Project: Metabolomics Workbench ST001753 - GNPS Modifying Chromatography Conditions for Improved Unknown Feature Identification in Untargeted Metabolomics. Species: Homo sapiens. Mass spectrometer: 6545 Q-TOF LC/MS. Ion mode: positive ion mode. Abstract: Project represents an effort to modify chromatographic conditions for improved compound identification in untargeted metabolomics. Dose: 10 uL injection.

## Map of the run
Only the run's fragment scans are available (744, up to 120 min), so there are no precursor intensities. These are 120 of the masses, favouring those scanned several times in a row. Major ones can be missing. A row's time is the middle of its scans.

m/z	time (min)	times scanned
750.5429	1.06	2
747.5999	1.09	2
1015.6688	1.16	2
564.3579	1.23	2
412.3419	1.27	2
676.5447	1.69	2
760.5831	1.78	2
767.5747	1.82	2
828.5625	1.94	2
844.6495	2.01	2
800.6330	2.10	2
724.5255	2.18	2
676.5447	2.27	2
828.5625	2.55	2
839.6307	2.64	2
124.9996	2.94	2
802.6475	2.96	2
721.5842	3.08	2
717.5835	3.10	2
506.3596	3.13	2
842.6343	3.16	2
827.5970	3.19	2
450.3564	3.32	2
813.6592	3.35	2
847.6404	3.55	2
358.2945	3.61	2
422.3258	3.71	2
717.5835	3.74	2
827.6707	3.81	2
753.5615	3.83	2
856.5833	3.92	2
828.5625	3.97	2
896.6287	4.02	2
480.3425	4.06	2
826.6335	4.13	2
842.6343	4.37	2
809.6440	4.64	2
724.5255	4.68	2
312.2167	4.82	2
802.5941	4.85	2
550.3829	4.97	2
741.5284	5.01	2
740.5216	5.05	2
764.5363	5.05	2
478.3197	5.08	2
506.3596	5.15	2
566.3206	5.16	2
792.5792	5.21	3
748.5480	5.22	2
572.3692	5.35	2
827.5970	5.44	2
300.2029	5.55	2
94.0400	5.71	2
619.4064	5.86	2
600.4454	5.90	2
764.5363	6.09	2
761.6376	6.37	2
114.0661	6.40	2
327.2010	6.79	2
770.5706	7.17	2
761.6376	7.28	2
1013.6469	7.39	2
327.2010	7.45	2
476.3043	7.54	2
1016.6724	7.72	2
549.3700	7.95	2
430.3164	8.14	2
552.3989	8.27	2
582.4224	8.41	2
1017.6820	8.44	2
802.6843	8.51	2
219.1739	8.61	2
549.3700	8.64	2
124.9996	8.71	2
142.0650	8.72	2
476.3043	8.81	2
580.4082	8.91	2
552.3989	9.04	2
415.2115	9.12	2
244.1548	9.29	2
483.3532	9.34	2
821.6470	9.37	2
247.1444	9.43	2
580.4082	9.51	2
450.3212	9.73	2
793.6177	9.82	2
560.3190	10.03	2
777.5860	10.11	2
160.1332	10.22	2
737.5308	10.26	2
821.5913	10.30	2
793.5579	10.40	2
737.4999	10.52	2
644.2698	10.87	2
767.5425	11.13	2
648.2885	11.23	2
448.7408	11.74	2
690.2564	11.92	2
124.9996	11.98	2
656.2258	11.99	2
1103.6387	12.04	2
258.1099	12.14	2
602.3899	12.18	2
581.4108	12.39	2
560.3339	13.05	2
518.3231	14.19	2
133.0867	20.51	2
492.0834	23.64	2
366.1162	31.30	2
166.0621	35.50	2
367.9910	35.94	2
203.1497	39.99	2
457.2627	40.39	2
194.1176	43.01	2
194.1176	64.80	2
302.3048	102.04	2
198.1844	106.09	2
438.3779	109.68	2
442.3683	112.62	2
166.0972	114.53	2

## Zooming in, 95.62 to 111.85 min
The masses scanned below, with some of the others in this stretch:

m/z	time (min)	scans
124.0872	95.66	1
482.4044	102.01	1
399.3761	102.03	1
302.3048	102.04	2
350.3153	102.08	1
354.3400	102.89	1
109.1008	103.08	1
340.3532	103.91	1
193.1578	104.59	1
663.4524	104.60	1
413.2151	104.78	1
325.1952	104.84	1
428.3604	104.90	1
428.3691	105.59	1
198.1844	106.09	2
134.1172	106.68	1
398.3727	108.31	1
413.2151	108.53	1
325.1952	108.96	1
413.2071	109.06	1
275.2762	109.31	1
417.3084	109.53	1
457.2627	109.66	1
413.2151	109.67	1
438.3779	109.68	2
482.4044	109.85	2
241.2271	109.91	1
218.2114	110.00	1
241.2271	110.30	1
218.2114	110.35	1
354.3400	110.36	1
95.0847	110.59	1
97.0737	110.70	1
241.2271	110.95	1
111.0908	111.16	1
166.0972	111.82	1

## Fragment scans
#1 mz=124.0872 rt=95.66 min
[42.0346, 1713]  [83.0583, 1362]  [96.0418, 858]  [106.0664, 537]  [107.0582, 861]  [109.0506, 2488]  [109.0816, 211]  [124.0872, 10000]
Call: Tentative composition C6H10N3+.

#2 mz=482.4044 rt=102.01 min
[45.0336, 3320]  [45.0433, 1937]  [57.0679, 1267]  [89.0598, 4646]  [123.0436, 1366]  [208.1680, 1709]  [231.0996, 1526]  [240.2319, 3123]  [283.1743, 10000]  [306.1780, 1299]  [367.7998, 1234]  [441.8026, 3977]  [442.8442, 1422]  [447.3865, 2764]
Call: Tentative composition C25H56NO7+. The call may need more than this one scan.
Assigned peaks:
  45.0336: C2H5O+
  123.0436: C7H7O2+
  208.1680: C13H22NO+
  240.2319: C15H30NO+
  283.1743: C12H27O7+

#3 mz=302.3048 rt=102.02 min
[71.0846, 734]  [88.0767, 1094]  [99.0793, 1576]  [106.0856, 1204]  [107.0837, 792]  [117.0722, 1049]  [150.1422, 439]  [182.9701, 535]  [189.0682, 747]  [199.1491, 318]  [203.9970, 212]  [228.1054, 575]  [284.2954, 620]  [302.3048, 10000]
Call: The ion is C18H40NO2+.
Assigned peaks:
  71.0846: C5H11+
  88.0767: C4H10NO+
  99.0793: C6H11O+
  106.0856: C4H12NO2+
  284.2954: C18H38NO+ (loss of H2O)
  302.3048: C18H40NO2+ (precursor)

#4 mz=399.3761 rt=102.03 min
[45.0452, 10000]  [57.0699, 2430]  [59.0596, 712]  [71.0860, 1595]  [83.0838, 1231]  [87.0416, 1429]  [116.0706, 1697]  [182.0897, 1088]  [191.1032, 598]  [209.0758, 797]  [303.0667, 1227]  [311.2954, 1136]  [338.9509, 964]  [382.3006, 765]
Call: Small ions: 116.0706 C5H10NO2+, 71.0860 C5H11+, 59.0596 C2H7N2+, 57.0699 C4H9+. Candidate ion formulas, none certain: C27H47N2+ 0.14. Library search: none.

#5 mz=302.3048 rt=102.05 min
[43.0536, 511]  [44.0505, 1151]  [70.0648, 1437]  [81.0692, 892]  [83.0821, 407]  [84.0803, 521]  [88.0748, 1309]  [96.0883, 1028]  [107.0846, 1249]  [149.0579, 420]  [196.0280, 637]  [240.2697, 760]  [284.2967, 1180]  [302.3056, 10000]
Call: Likely formula C18H39NO2 ([M+H]+, ion C18H40NO2+).
Assigned peaks:
  43.0536: C3H7+
  44.0505: C2H6N+
  70.0648: C4H8N+
  81.0692: C6H9+
  84.0803: C5H10N+
  88.0748: C4H10NO+
  107.0846: C8H11+
  240.2697: C16H34N+ (loss of C2H6O2)
  302.3056: C18H40NO2+ (precursor)

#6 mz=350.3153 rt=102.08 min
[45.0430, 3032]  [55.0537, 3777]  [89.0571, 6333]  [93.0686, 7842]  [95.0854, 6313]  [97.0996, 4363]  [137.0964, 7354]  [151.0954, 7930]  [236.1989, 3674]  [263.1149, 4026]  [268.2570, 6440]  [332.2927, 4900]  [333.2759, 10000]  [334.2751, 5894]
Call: Small ions: 137.0964 C9H13O+, 95.0854 C7H11+, 55.0537 C4H7+. No confident formula. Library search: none.

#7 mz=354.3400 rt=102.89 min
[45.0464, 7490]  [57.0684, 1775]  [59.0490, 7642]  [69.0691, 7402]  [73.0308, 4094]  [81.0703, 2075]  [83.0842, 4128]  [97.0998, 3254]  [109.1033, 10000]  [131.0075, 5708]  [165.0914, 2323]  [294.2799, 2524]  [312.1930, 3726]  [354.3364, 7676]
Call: Small ions: 81.0703 C6H9+, 69.0691 C5H9+, 59.0490 C3H7O+. No confident formula. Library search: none.

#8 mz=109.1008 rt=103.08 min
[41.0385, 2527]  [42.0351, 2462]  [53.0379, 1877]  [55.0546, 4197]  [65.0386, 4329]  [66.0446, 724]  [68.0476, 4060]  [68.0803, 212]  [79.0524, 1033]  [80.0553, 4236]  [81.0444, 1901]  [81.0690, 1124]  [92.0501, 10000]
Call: Tentative composition C8H13+. May be an in-source fragment. Some main peaks are unassigned, so the spectrum may be mixed.

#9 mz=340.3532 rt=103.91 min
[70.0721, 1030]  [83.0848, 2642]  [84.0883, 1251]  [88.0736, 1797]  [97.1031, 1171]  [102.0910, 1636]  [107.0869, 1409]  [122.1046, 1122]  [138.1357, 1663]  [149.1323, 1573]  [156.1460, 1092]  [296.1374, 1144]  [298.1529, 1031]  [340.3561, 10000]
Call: Small ions: 83.0848 C6H11+. No confident formula. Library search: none.

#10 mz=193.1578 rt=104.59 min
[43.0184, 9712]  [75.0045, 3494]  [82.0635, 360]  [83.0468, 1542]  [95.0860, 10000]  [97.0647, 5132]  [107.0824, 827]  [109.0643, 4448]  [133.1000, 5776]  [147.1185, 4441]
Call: Tentative composition C13H21O+.
Possible structures for C13H20O [M+H]+ (probability):
  4a,5,6-trimethyl-3,4,5,6,7,8-hexahydronaphthalen-2-one, CC1CCC2=CC(=O)CCC2(C)C1C 14%
  CC12CCCC=C1C(C)(C)C(=O)CC2 4%
  4a,8,8-trimethyl-4,5,6,7-tetrahydro-3H-naphthalen-2-one, CC1(C)CCCC2(C)CCC(=O)C=C12 4%
  none of these 78%
Assigned peaks:
  43.0184: C2H3O+
  95.0860: C7H11+ (loss of C6H10O)
  97.0647: C6H9O+ (loss of C7H12)
  109.0643: C7H9O+ (loss of C6H12)
  133.1000: C10H13+ (loss of C3H8O)

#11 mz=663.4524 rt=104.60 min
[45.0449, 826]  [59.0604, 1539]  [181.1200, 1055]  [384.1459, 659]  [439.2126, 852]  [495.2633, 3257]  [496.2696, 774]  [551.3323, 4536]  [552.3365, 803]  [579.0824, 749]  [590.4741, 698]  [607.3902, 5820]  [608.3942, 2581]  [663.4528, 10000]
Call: Tentative composition C42H64O4P+. A better scan would help confirm this.

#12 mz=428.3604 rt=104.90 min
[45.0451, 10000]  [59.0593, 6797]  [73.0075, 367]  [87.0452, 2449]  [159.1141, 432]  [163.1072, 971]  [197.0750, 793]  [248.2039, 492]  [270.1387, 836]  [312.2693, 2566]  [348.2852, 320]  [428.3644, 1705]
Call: Small ions: 163.1072 C6H15N2O3+, 87.0452 C4H7O2+, 59.0593 C2H7N2+. No confident formula. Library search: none.

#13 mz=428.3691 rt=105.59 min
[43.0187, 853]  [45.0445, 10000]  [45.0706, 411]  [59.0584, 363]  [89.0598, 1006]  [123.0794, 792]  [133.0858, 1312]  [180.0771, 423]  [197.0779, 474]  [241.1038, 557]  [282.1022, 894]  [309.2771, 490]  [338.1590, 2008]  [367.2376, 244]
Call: Small ions: 89.0598 C4H9O2+, 43.0187 C2H3O+. No confident formula. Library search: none.

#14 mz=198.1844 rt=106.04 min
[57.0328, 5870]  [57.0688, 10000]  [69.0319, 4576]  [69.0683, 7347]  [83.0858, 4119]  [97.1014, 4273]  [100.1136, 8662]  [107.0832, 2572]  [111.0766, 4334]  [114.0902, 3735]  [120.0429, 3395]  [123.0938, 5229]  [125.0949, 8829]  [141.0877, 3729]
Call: Tentative composition C12H24NO+.

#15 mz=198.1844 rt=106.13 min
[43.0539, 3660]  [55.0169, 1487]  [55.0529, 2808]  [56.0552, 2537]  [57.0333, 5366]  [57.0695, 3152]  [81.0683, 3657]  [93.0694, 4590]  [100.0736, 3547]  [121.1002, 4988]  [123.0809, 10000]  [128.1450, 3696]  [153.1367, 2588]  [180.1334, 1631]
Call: The ion is C12H24NO+. A better scan would help confirm this. Some main peaks are unassigned, so the spectrum may be mixed.

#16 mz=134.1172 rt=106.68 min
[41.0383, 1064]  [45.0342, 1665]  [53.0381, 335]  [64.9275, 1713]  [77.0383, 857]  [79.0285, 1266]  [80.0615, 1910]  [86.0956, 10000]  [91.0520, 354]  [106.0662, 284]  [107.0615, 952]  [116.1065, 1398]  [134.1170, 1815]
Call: Likely formula C6H15NO2 ([M+H]+, ion C6H16NO2+).
Assigned peaks:
  41.0383: C3H5+
  45.0342: C2H5O+ (loss of C4H11NO)
  86.0956: C5H12N+ (loss of CH4O2)
  116.1065: C6H14NO+ (loss of H2O)
  134.1170: C6H16NO2+ (precursor)

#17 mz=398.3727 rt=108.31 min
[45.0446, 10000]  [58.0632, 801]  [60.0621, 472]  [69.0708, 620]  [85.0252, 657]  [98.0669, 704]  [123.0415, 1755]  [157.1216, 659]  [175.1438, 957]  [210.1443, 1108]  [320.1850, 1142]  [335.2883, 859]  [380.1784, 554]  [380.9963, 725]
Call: Small ions: 69.0708 C5H9+. Candidate ion formulas, none certain: C23H48N3O2+ 0.12. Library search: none.

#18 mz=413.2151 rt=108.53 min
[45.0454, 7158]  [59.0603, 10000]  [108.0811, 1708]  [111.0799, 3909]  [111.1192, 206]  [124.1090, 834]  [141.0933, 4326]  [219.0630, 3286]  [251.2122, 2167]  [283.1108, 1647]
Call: Small ions: 108.0811 C7H10N+, 59.0603 C2H7N2+. No confident formula. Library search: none.

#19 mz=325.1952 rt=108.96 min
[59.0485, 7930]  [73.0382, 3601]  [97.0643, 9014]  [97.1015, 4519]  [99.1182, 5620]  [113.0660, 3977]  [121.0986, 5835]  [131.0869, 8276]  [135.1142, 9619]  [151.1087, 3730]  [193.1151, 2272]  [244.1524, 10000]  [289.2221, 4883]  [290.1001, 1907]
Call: Small ions: 97.1015 C7H13+, 59.0485 C3H7O+. No confident formula. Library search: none.

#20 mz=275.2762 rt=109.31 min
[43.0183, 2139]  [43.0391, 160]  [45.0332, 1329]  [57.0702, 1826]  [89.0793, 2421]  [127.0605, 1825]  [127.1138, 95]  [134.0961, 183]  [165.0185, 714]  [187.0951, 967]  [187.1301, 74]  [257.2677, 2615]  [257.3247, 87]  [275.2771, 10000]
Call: Small ions: 57.0702 C4H9+, 45.0332 C2H5O+, 43.0183 C2H3O+. No confident formula. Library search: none.

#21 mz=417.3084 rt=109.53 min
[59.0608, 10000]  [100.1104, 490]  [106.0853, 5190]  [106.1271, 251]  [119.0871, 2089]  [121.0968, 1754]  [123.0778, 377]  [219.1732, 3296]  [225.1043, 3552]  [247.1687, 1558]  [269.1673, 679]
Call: Small ions: 106.0853 C4H12NO2+, 59.0608 C2H7N2+. No confident formula. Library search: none.

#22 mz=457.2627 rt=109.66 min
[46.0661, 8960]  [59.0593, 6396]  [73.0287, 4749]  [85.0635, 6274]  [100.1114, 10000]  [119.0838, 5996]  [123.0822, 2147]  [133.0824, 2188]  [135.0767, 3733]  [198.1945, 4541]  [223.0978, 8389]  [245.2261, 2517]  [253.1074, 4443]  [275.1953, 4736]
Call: Small ions: 100.1114 C6H14N+, 73.0287 C3H5O2+, 59.0593 C2H7N2+, 46.0661 C2H8N+. No confident formula. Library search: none.

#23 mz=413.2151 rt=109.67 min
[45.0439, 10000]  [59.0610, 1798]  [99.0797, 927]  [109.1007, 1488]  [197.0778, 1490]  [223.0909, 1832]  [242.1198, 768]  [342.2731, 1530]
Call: Small ions: 109.1007 C8H13+, 59.0610 C2H7N2+. No confident formula. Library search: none.

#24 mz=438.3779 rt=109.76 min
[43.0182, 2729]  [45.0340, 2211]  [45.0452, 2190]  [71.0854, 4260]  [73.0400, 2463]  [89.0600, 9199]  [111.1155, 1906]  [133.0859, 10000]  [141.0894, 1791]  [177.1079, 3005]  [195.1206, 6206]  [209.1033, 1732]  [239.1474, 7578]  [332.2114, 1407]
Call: Likely formula C23H48O6 ([M+NH4]+, ion C23H52NO6+).
Possible structures for C23H48O6 [M+NH4]+ (probability):
  2-[2-[2-[2-(2-tridecoxyethoxy)ethoxy]ethoxy]ethoxy]ethanol, CCCCCCCCCCCCCOCCOCCOCCOCCOCCO 44%
  CCCCCCCCC(CCCC)OCCOCCOCCOCCOCCO 3%
  none of these 53%
Assigned peaks:
  43.0182: C2H3O+
  45.0340: C2H5O+
  71.0854: C5H11+
  111.1155: C8H15+
  209.1033: C8H17O6+
  239.1474: C10H23O6+

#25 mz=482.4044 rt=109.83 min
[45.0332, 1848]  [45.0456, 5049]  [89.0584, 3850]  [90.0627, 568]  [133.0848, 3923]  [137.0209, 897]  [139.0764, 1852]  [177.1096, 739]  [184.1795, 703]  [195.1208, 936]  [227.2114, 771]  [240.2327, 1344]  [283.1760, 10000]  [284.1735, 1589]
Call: Tentative composition C25H56NO7+. The call may need more than this one scan.
Possible structures for C25H52O7 [M+NH4]+ (probability):
  CCCCCCCCCCCCCOCCOCCOCCOCCOCCOCCO 16%
  CCCCCCCCCCCC(C)OCCOCCOCCOCCOCCOCCO (in silico) 6%
  none of these 78%
Assigned peaks:
  45.0332: C2H5O+
  240.2327: C15H30NO+
  283.1760: C12H27O7+

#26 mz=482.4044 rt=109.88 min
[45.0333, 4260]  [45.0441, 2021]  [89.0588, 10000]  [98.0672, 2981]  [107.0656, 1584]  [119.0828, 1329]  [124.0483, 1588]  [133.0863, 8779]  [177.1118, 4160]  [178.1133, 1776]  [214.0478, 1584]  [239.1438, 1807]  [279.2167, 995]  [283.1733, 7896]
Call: Likely formula C25H52O7 ([M+NH4]+, ion C25H56NO7+).
Possible structures for C25H52O7 [M+NH4]+ (probability):
  CCCCCCCCCCCCCOCCOCCOCCOCCOCCOCCO 12%
  CCCCCCCCCCCC(C)OCCOCCOCCOCCOCCOCCO (in silico) 7%
  none of these 81%
Assigned peaks:
  45.0333: C2H5O+
  279.2167: C14H31O5+
  283.1733: C12H27O7+

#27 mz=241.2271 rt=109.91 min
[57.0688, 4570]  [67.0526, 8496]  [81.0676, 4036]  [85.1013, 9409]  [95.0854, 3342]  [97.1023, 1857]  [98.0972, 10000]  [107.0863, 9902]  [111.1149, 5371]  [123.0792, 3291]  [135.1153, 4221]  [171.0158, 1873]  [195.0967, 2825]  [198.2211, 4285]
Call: Mass differences fit HNCO to 198.2211. Candidate ion formulas, none certain: C14H29N2O+ 0.57. The first would be C14H28N2O as [M+H]+. Assuming C14H29N2O+: assigned ions: 198.2211 C13H28N+, 123.0792 C8H11O+, 107.0863 C8H11+, 98.0972 C6H12N+, 97.1023 C7H13+, 95.0854 C7H11+, 85.1013 C6H13+, 57.0688 C4H9+. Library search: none.

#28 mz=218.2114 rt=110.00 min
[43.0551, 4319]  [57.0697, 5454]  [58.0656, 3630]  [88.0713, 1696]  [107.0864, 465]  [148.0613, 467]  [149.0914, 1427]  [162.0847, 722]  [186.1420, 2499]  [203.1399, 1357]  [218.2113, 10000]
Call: Likely formula C12H27NO2 ([M+H]+, ion C12H28NO2+).
Assigned peaks:
  43.0551: C3H7+
  57.0697: C4H9+
  58.0656: C3H8N+
  107.0864: C8H11+
  218.2113: C12H28NO2+ (precursor)

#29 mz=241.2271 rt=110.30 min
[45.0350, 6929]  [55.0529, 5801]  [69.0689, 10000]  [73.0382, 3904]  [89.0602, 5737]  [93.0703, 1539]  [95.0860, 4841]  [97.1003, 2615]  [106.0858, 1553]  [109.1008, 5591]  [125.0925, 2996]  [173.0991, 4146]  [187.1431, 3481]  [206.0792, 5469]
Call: Tentative composition C14H29N2O+.

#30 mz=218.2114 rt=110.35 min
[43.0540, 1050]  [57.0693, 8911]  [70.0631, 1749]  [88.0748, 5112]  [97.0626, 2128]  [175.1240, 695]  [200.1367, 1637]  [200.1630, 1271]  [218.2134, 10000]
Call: Small ions: 88.0748 C4H10NO+, 57.0693 C4H9+, 43.0540 C3H7+. Candidate ion formulas, none certain: C12H28NO2+ 0.43. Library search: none.

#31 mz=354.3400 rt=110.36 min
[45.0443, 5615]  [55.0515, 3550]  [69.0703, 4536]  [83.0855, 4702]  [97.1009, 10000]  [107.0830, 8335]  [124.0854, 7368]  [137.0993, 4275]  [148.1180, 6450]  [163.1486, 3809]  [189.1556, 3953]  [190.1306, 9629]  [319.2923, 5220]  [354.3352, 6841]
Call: Small ions: 97.1009 C7H13+, 83.0855 C6H11+, 69.0703 C5H9+. No confident formula. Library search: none.

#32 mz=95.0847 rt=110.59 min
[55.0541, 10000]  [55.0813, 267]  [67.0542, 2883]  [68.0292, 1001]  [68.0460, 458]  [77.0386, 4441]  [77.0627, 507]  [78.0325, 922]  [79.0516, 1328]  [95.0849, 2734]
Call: Mass differences fit C2H4 to 67.0542. Small ions: 67.0542 C5H7+, 55.0541 C4H7+. No confident formula. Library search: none.

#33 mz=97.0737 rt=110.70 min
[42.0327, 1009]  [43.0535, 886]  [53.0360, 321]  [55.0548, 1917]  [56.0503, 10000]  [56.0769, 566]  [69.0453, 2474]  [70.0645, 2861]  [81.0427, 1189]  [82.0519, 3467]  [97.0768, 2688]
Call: Small ions: 70.0645 C4H8N+, 43.0535 C3H7+, 42.0327 C2H4N+. Commonly read as 70.0645 (proline immonium), though other structures fit. No confident formula. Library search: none.

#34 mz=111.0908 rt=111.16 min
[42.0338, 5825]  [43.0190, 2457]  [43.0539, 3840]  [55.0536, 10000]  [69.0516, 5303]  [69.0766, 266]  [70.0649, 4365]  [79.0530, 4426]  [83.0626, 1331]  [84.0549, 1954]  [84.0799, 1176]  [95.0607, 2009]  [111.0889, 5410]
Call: Mass differences fit HCN to 84.0799. Small ions: 95.0607 C5H7N2+, 84.0799 C5H10N+, 70.0649 C4H8N+, 55.0536 C4H7+, 43.0539 C3H7+, 42.0338 C2H4N+. Commonly read as 70.0649 (proline immonium), though other structures fit. No confident formula. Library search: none.

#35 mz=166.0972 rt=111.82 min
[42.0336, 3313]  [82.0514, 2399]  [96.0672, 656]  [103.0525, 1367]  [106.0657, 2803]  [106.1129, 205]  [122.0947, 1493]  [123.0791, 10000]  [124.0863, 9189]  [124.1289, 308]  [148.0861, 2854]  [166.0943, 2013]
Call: Likely formula C8H11N3O ([M+H]+, ion C8H12N3O+).
Possible structures for C8H11N3O [M+H]+ (probability):
  1-(2-amino-6-methylpyrimidin-4-yl)propan-2-one, CC(=O)Cc1cc(C)nc(N)n1 24%
  N-(2,4-diaminophenyl)acetamide, CC(=O)Nc1ccc(N)cc1N 10%
  none of these 66%
Assigned peaks:
  42.0336: C2H4N+
  106.0657: C7H8N+ (loss of CH4N2O)
  124.0863: C6H10N3+ (loss of C2H2O)
  148.0861: C8H10N3+ (loss of H2O)

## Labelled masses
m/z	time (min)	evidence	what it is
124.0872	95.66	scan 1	tentatively C6H10N3+
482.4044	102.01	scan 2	tentatively C25H56NO7+
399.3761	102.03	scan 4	unassigned
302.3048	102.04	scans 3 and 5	probably C18H39NO2 [M+H]+
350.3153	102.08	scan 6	unassigned
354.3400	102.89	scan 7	unassigned
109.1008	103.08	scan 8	tentatively C8H13+ (the spectrum may be mixed)
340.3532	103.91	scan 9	unassigned
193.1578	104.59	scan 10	tentatively C13H21O+
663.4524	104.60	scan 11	tentatively C42H64O4P+
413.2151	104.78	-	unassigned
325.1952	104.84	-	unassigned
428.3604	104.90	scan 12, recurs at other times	unassigned (perhaps background, or a peak's tail)
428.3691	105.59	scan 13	unassigned
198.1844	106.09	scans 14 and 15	tentatively C12H24NO+
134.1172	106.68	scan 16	probably C6H15NO2 [M+H]+
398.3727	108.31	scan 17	unassigned
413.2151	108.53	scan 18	unassigned
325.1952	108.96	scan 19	unassigned
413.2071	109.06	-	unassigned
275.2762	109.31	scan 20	unassigned
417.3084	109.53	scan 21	unassigned
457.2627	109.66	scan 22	unassigned
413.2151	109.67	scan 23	unassigned
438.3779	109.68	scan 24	probably C23H48O6 [M+NH4]+
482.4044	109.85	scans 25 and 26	probably C25H52O7 [M+NH4]+
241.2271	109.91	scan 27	unassigned
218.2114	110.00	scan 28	probably C12H27NO2 [M+H]+
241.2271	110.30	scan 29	tentatively C14H29N2O+
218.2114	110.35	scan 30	unassigned
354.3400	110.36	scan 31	unassigned
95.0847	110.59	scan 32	unassigned
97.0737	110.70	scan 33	unassigned
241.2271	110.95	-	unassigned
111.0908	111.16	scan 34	unassigned
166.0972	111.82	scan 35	probably C8H11N3O [M+H]+